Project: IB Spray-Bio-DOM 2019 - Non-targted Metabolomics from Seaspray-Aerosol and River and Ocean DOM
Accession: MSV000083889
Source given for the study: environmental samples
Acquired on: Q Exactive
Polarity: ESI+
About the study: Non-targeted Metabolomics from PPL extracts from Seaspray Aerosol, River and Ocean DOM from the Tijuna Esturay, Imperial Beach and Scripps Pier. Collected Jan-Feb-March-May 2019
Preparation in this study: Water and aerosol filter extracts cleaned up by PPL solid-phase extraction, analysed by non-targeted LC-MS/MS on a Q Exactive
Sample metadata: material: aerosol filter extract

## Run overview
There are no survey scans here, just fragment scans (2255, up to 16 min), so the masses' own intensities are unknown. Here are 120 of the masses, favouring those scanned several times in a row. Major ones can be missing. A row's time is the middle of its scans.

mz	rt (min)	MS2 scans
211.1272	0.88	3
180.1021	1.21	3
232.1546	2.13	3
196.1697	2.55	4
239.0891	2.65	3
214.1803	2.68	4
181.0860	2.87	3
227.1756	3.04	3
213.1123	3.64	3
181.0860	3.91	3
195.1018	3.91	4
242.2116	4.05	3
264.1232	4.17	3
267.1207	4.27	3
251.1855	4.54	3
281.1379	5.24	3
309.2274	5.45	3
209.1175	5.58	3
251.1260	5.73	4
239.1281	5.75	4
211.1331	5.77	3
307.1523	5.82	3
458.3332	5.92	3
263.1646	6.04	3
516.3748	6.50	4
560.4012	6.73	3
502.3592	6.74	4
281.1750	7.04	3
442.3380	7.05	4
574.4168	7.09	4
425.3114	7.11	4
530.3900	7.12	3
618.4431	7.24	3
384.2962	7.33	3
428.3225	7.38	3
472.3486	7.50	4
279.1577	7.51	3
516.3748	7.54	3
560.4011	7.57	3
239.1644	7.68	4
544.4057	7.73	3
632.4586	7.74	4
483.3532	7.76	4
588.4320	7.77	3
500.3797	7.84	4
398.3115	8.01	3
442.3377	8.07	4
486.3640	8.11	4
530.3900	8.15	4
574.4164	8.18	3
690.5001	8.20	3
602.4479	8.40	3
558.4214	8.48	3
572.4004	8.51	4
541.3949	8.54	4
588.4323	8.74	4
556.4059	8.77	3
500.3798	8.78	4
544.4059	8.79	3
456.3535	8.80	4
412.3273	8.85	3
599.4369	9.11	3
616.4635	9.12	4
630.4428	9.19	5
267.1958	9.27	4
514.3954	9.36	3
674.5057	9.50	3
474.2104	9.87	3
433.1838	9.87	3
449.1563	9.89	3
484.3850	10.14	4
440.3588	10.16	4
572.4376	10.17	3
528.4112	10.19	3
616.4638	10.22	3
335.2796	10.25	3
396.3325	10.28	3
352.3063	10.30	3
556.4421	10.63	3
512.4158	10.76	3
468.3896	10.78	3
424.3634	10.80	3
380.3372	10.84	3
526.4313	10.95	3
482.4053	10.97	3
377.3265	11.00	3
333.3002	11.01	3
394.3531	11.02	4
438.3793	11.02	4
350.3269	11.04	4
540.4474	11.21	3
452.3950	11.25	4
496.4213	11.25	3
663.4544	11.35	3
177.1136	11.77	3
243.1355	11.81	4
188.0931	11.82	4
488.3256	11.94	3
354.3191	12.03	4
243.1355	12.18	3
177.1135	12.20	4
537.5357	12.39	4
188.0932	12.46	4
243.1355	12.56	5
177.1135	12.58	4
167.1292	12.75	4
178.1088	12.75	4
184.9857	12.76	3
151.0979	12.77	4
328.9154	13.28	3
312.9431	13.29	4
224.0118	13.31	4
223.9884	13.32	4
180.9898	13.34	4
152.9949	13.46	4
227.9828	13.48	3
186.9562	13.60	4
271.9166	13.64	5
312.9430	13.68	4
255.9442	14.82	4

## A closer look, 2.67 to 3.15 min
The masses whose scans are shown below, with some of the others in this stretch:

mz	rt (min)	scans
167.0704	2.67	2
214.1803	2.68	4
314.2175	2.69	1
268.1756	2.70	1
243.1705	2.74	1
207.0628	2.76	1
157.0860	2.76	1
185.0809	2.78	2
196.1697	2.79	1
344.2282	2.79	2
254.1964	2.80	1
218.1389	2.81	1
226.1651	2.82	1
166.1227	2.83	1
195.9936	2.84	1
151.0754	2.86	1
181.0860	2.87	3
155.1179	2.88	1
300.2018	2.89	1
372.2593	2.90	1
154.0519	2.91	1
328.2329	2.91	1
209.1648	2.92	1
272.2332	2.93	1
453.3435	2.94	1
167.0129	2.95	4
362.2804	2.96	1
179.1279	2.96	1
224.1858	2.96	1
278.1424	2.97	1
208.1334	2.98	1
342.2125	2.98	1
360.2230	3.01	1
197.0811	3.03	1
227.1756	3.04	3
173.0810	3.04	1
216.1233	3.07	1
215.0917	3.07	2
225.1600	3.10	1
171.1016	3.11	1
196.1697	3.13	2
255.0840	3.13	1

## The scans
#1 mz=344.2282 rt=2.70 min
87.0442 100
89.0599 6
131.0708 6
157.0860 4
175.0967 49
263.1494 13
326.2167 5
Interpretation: [M+NH4]+ of C14H30O8; a weak lead is heptaethylene glycol, OCCOCCOCCOCCOCCOCCOCCO or something close to it. Confidence 0.66.
Peak formulas, by exact mass: 87.0442 C4H7O2+ | 89.0599 C4H9O2+ | 131.0708 C6H11O3+ | 157.0860 C8H13O3+ | 175.0967 C8H15O4+ | 263.1494 C12H23O6+
Ranked candidates for C14H30O8 [M+NH4]+: heptaethylene glycol, OCCOCCOCCOCCOCCOCCOCCO: 0.33 | none of these: 0.67

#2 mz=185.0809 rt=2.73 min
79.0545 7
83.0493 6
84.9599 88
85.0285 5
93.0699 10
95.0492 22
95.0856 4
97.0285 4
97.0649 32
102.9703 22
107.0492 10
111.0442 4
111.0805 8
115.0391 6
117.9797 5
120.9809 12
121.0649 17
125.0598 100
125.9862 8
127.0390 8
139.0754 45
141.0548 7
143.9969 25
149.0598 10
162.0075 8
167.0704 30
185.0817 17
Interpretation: Likely formula C9H12O4 ([M+H]+, ion C9H13O4+). Confidence 0.77.
Peak formulas, by exact mass: 79.0545 C6H7+ | 83.0493 C5H7O+ | 85.0285 C4H5O2+ | 93.0699 C7H9+ | 95.0492 C6H7O+ | 95.0856 C7H11+ | 97.0285 C5H5O2+ | 97.0649 C6H9O+ | 107.0492 C7H7O+ | 111.0442 C6H7O2+ | 111.0805 C7H11O+ | 115.0391 C5H7O3+ | 121.0649 C8H9O+ | 125.0598 C7H9O2+ | 127.0390 C6H7O3+ | 139.0754 C8H11O2+ | 141.0548 C7H9O3+ | 149.0598 C9H9O2+ | 167.0704 C9H11O3+ | 185.0817 C9H13O4+ (precursor)

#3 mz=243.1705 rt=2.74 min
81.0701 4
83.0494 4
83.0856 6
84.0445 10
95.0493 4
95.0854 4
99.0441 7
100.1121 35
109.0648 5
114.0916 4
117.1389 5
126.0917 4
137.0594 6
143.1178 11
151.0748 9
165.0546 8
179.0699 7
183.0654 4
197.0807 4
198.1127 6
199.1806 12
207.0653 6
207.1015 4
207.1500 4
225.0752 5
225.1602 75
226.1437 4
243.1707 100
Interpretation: Likely formula C12H22N2O3 ([M+H]+, ion C12H23N2O3+). Confidence 0.88.
Peak formulas, by exact mass: 81.0701 C6H9+ | 83.0494 C5H7O+ | 83.0856 C6H11+ | 84.0445 C4H6NO+ | 95.0493 C6H7O+ | 95.0854 C7H11+ | 99.0441 C5H7O2+ | 100.1121 C6H14N+ | 109.0648 C7H9O+ | 114.0916 C6H12NO+ | 117.1389 C6H17N2+ | 126.0917 C7H12NO+ | 143.1178 C7H15N2O+ | 151.0748 C9H11O2+ | 198.1127 C10H16NO3+ | 199.1806 C11H23N2O+ | 207.1500 C12H19N2O+ | 225.1602 C12H21N2O2+ | 226.1437 C12H20NO3+ | 243.1707 C12H23N2O3+ (precursor)

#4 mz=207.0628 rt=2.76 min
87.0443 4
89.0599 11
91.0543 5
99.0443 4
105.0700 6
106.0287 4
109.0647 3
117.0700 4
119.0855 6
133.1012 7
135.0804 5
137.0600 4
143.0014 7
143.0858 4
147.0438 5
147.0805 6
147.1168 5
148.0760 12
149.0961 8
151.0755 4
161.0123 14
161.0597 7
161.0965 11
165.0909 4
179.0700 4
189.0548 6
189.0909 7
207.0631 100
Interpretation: Elutes with scan 2, and the two masses fit one molecule, C9H12O4, as [M+H]+ there and [M+Na]+ here. So this ion is probably C9H12NaO4+.

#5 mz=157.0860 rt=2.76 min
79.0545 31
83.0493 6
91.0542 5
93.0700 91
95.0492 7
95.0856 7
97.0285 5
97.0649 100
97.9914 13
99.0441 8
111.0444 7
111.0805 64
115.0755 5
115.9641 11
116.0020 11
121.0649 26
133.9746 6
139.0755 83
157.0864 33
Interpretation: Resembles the [M+H]+ spectrum of Terrein (CC=CC1=CC(=O)C(O)C1O, m/z 155.0703); the precursor differs by +H2. Likely C8H12O3, observed as [M+H]+. Treat the relationship as a lead only.
Peak formulas, by exact mass: 79.0545 C6H7+ | 91.0542 C7H7+ | 93.0700 C7H9+ | 95.0492 C6H7O+ | 95.0856 C7H11+ | 97.0649 C6H9O+ | 111.0444 C6H7O2+ | 111.0805 C7H11O+ | 121.0649 C8H9O+ | 139.0755 C8H11O2+ | 157.0864 C8H13O3+ (precursor)

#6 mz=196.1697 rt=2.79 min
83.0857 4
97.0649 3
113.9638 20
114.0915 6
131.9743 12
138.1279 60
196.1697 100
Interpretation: Ion formula probably C12H22NO+. Confidence 0.82.
Peak formulas, by exact mass: 83.0857 C6H11+ | 97.0649 C6H9O+ | 114.0915 C6H12NO+ | 138.1279 C9H16N+ | 196.1697 C12H22NO+ (precursor)

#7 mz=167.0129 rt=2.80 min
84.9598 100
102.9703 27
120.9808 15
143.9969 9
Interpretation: Reads as inorganic or metal-containing ion. Confidence 0.80.

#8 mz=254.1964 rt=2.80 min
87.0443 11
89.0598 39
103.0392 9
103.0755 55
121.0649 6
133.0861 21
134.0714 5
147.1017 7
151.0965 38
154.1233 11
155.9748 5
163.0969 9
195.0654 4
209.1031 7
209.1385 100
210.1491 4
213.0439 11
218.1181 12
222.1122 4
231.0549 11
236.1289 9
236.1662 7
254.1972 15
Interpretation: Likely formula C11H24O5 ([M+NH4]+, ion C11H28NO5+). Confidence 0.88.
Peak formulas, by exact mass: 87.0443 C4H7O2+ | 89.0598 C4H9O2+ | 103.0392 C4H7O3+ | 103.0755 C5H11O2+ | 121.0649 C8H9O+ | 133.0861 C6H13O3+ | 151.0965 C6H15O4+ | 154.1233 C9H16NO+ | 209.1385 C9H21O5+ | 254.1972 C11H28NO5+ (precursor)

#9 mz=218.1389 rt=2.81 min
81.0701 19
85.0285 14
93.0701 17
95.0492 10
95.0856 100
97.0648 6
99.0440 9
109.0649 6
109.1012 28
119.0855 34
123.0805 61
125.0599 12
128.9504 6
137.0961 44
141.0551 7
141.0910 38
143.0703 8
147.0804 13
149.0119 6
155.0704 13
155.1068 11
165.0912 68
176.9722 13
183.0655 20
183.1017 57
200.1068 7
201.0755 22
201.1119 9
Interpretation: Likely formula C10H16O4 ([M+NH4]+, ion C10H20NO4+). Confidence 0.99.
Peak formulas, by exact mass: 81.0701 C6H9+ | 85.0285 C4H5O2+ | 93.0701 C7H9+ | 95.0492 C6H7O+ | 95.0856 C7H11+ | 97.0648 C6H9O+ | 99.0440 C5H7O2+ | 109.0649 C7H9O+ | 109.1012 C8H13+ | 119.0855 C9H11+ | 123.0805 C8H11O+ | 125.0599 C7H9O2+ | 137.0961 C9H13O+ | 141.0551 C7H9O3+ | 141.0910 C8H13O2+ | 143.0703 C7H11O3+ | 147.0804 C10H11O+ | 155.0704 C8H11O3+ | 155.1068 C9H15O2+ | 165.0912 C10H13O2+ | 183.1017 C10H15O3+ | 201.1119 C10H17O4+

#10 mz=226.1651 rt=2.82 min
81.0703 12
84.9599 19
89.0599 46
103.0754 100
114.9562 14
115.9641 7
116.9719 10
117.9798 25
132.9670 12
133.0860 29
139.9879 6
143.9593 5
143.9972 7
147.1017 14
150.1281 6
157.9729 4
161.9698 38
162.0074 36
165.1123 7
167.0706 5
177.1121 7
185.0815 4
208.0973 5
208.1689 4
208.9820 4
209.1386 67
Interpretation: [M+NH4]+ of C9H20O5; a weak lead is COCCOCCOCCOCCO or something close to it. Confidence 0.52. Likely class: Organooxygen compounds. A better scan would help confirm this.
Peak formulas, by exact mass: 81.0703 C6H9+ | 89.0599 C4H9O2+ | 103.0754 C5H11O2+ | 133.0860 C6H13O3+ | 147.1017 C7H15O3+ | 165.1123 C7H17O4+ | 177.1121 C8H17O4+ | 209.1386 C9H21O5+
Ranked candidates for C9H20O5 [M+NH4]+: COCCOCCOCCOCCO: 0.38 | none of these: 0.62

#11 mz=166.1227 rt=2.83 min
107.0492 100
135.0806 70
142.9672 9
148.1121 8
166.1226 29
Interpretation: The ion is C10H16NO+. Confidence 1.00. Likely class: Benzene and substituted derivatives.
Peak formulas, by exact mass: 107.0492 C7H7O+ | 135.0806 C9H11O+ | 148.1121 C10H14N+ | 166.1226 C10H16NO+ (precursor)

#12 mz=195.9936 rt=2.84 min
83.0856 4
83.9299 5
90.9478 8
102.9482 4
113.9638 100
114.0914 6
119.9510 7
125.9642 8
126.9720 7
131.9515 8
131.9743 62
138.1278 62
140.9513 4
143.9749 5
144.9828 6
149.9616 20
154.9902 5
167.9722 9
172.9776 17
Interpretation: Reads as inorganic or metal-containing ion. Confidence 0.80.

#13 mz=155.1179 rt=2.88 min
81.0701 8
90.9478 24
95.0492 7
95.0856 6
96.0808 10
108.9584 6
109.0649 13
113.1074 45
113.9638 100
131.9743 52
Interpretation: Ion formula probably C8H15N2O+. This spectrum alone may not be enough to confirm it. Some main peaks are unassigned, so the spectrum may be mixed.

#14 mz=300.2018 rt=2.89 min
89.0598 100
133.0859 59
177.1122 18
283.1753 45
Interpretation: Likely Hexaethylene glycol, OCCOCCOCCOCCOCCOCCO (C12H26O7, [M+NH4]+). Confidence 0.77. Likely class: Organooxygen compounds.
Peak formulas, by exact mass: 89.0598 C4H9O2+ from *CCOCCO | 133.0859 C6H13O3+ from *CCOCCOCCO | 283.1753 C12H27O7+
Ranked candidates for C12H26O7 [M+NH4]+: Hexaethylene glycol, OCCOCCOCCOCCOCCOCCO: 0.77 | none of these: 0.23

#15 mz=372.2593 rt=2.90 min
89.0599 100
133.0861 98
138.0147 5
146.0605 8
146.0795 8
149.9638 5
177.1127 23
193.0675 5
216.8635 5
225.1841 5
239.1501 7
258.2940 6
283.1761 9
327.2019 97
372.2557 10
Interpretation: Likely formula C16H34O8 ([M+NH4]+, ion C16H38NO8+). Confidence 0.94. Likely class: Organooxygen compounds.
Peak formulas, by exact mass: 89.0599 C4H9O2+ | 133.0861 C6H13O3+ | 177.1127 C8H17O4+ | 239.1501 C10H23O6+ | 283.1761 C12H27O7+ | 327.2019 C14H31O8+ | 372.2557 C16H38NO8+ (precursor)
Ranked candidates for C16H34O8 [M+NH4]+: CCOCCOCCOCCOCCOCCOCCOCCO: 0.20 | none of these: 0.80

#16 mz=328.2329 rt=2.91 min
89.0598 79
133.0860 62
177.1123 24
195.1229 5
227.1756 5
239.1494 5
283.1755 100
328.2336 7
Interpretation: [M+NH4]+ of C14H30O7; best candidate, uncertain: CCOCCOCCOCCOCCOCCOCCO. Confidence 0.63. Likely class: Organooxygen compounds.
Peak formulas, by exact mass: 89.0598 C4H9O2+ | 133.0860 C6H13O3+ | 177.1123 C8H17O4+ | 195.1229 C8H19O5+ | 239.1494 C10H23O6+ | 283.1755 C12H27O7+ | 328.2336 C14H34NO7+ (precursor)
Ranked candidates for C14H30O7 [M+NH4]+: CCOCCOCCOCCOCCOCCOCCO: 0.63 | none of these: 0.37

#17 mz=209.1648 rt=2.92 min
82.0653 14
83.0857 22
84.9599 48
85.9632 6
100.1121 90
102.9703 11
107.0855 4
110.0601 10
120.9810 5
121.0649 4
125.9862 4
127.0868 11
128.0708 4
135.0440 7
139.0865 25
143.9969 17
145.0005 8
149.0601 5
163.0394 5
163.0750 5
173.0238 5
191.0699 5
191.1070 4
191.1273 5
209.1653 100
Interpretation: Ion formula probably C12H21N2O+. A better scan would help confirm this. Confidence 0.90.
Peak formulas, by exact mass: 82.0653 C5H8N+ | 83.0857 C6H11+ | 100.1121 C6H14N+ | 107.0855 C8H11+ | 110.0601 C6H8NO+ | 121.0649 C8H9O+ | 127.0868 C6H11N2O+ | 139.0865 C7H11N2O+ | 209.1653 C12H21N2O+ (precursor)

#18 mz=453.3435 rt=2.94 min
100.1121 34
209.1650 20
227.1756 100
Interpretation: The ion is C24H45N4O4+. Confidence 0.91.
Peak formulas, by exact mass: 100.1121 C6H14N+ | 209.1650 C12H21N2O+ | 227.1756 C12H23N2O2+

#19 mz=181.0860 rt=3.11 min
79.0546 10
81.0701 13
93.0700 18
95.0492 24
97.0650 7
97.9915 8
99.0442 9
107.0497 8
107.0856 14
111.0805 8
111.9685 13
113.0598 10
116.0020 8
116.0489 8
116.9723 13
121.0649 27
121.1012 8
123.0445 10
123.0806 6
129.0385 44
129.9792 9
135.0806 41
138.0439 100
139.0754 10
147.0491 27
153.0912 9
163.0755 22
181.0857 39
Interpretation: The ion is C10H13O3+.

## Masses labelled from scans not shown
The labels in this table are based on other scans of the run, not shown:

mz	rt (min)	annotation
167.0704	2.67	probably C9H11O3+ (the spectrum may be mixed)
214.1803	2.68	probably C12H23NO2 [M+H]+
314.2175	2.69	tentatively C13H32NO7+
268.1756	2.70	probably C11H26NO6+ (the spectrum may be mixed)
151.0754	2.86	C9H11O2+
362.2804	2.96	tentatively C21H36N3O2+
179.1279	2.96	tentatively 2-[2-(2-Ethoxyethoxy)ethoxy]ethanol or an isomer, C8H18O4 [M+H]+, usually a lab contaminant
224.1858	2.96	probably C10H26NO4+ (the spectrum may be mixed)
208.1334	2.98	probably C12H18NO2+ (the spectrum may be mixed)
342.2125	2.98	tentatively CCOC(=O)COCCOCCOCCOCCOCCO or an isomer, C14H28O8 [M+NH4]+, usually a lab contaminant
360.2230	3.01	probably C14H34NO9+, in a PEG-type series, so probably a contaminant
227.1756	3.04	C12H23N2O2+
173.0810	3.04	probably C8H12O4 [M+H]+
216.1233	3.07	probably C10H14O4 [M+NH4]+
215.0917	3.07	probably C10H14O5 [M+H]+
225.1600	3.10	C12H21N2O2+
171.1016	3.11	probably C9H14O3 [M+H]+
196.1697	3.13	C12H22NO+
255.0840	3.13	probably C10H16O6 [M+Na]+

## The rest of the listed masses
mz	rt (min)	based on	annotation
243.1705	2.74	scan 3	probably C12H22N2O3 [M+H]+
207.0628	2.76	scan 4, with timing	probably [M+Na]+ of the molecule that gives 185.0809 (C9H12O4)
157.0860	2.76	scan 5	probably C8H12O3 [M+H]+
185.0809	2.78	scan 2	probably C9H12O4 [M+H]+
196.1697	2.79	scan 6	tentatively C12H22NO+
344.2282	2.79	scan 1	tentatively heptaethylene glycol or an isomer, C14H30O8 [M+NH4]+, usually a lab contaminant
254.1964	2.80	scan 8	probably C11H24O5 [M+NH4]+
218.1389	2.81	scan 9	probably C10H16O4 [M+NH4]+
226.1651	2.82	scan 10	tentatively COCCOCCOCCOCCO or an isomer, C9H20O5 [M+NH4]+, usually a lab contaminant
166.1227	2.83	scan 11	C10H16NO+
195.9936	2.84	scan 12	probably an inorganic or metal-containing ion
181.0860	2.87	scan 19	probably C10H13O3+
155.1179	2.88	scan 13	tentatively C8H15N2O+ (the spectrum may be mixed)
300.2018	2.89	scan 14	likely Hexaethylene glycol, C12H26O7 [M+NH4]+, usually a lab contaminant
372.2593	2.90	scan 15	probably C16H34O8 [M+NH4]+, in a PEG-type series, so probably a contaminant
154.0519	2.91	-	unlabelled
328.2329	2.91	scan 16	tentatively CCOCCOCCOCCOCCOCCOCCO, C14H30O7 [M+NH4]+, usually a lab contaminant
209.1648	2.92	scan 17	tentatively C12H21N2O+
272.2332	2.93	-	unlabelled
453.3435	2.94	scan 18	C24H45N4O4+
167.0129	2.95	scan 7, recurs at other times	probably an inorganic or metal-containing ion (perhaps background, or a peak's tail)
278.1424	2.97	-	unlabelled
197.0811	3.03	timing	probably [M+H-H2O]+ of the molecule that gives 215.0917 (C10H14O5)

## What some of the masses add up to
- At 2.78 min, 2 masses probably come from one molecule, C9H12O4: 185.0809 [M+H]+ and 207.0628 [M+Na]+.
- At 3.07 min, 2 masses probably come from one molecule, C10H14O5: 215.0917 [M+H]+ and 197.0811 [M+H-H2O]+.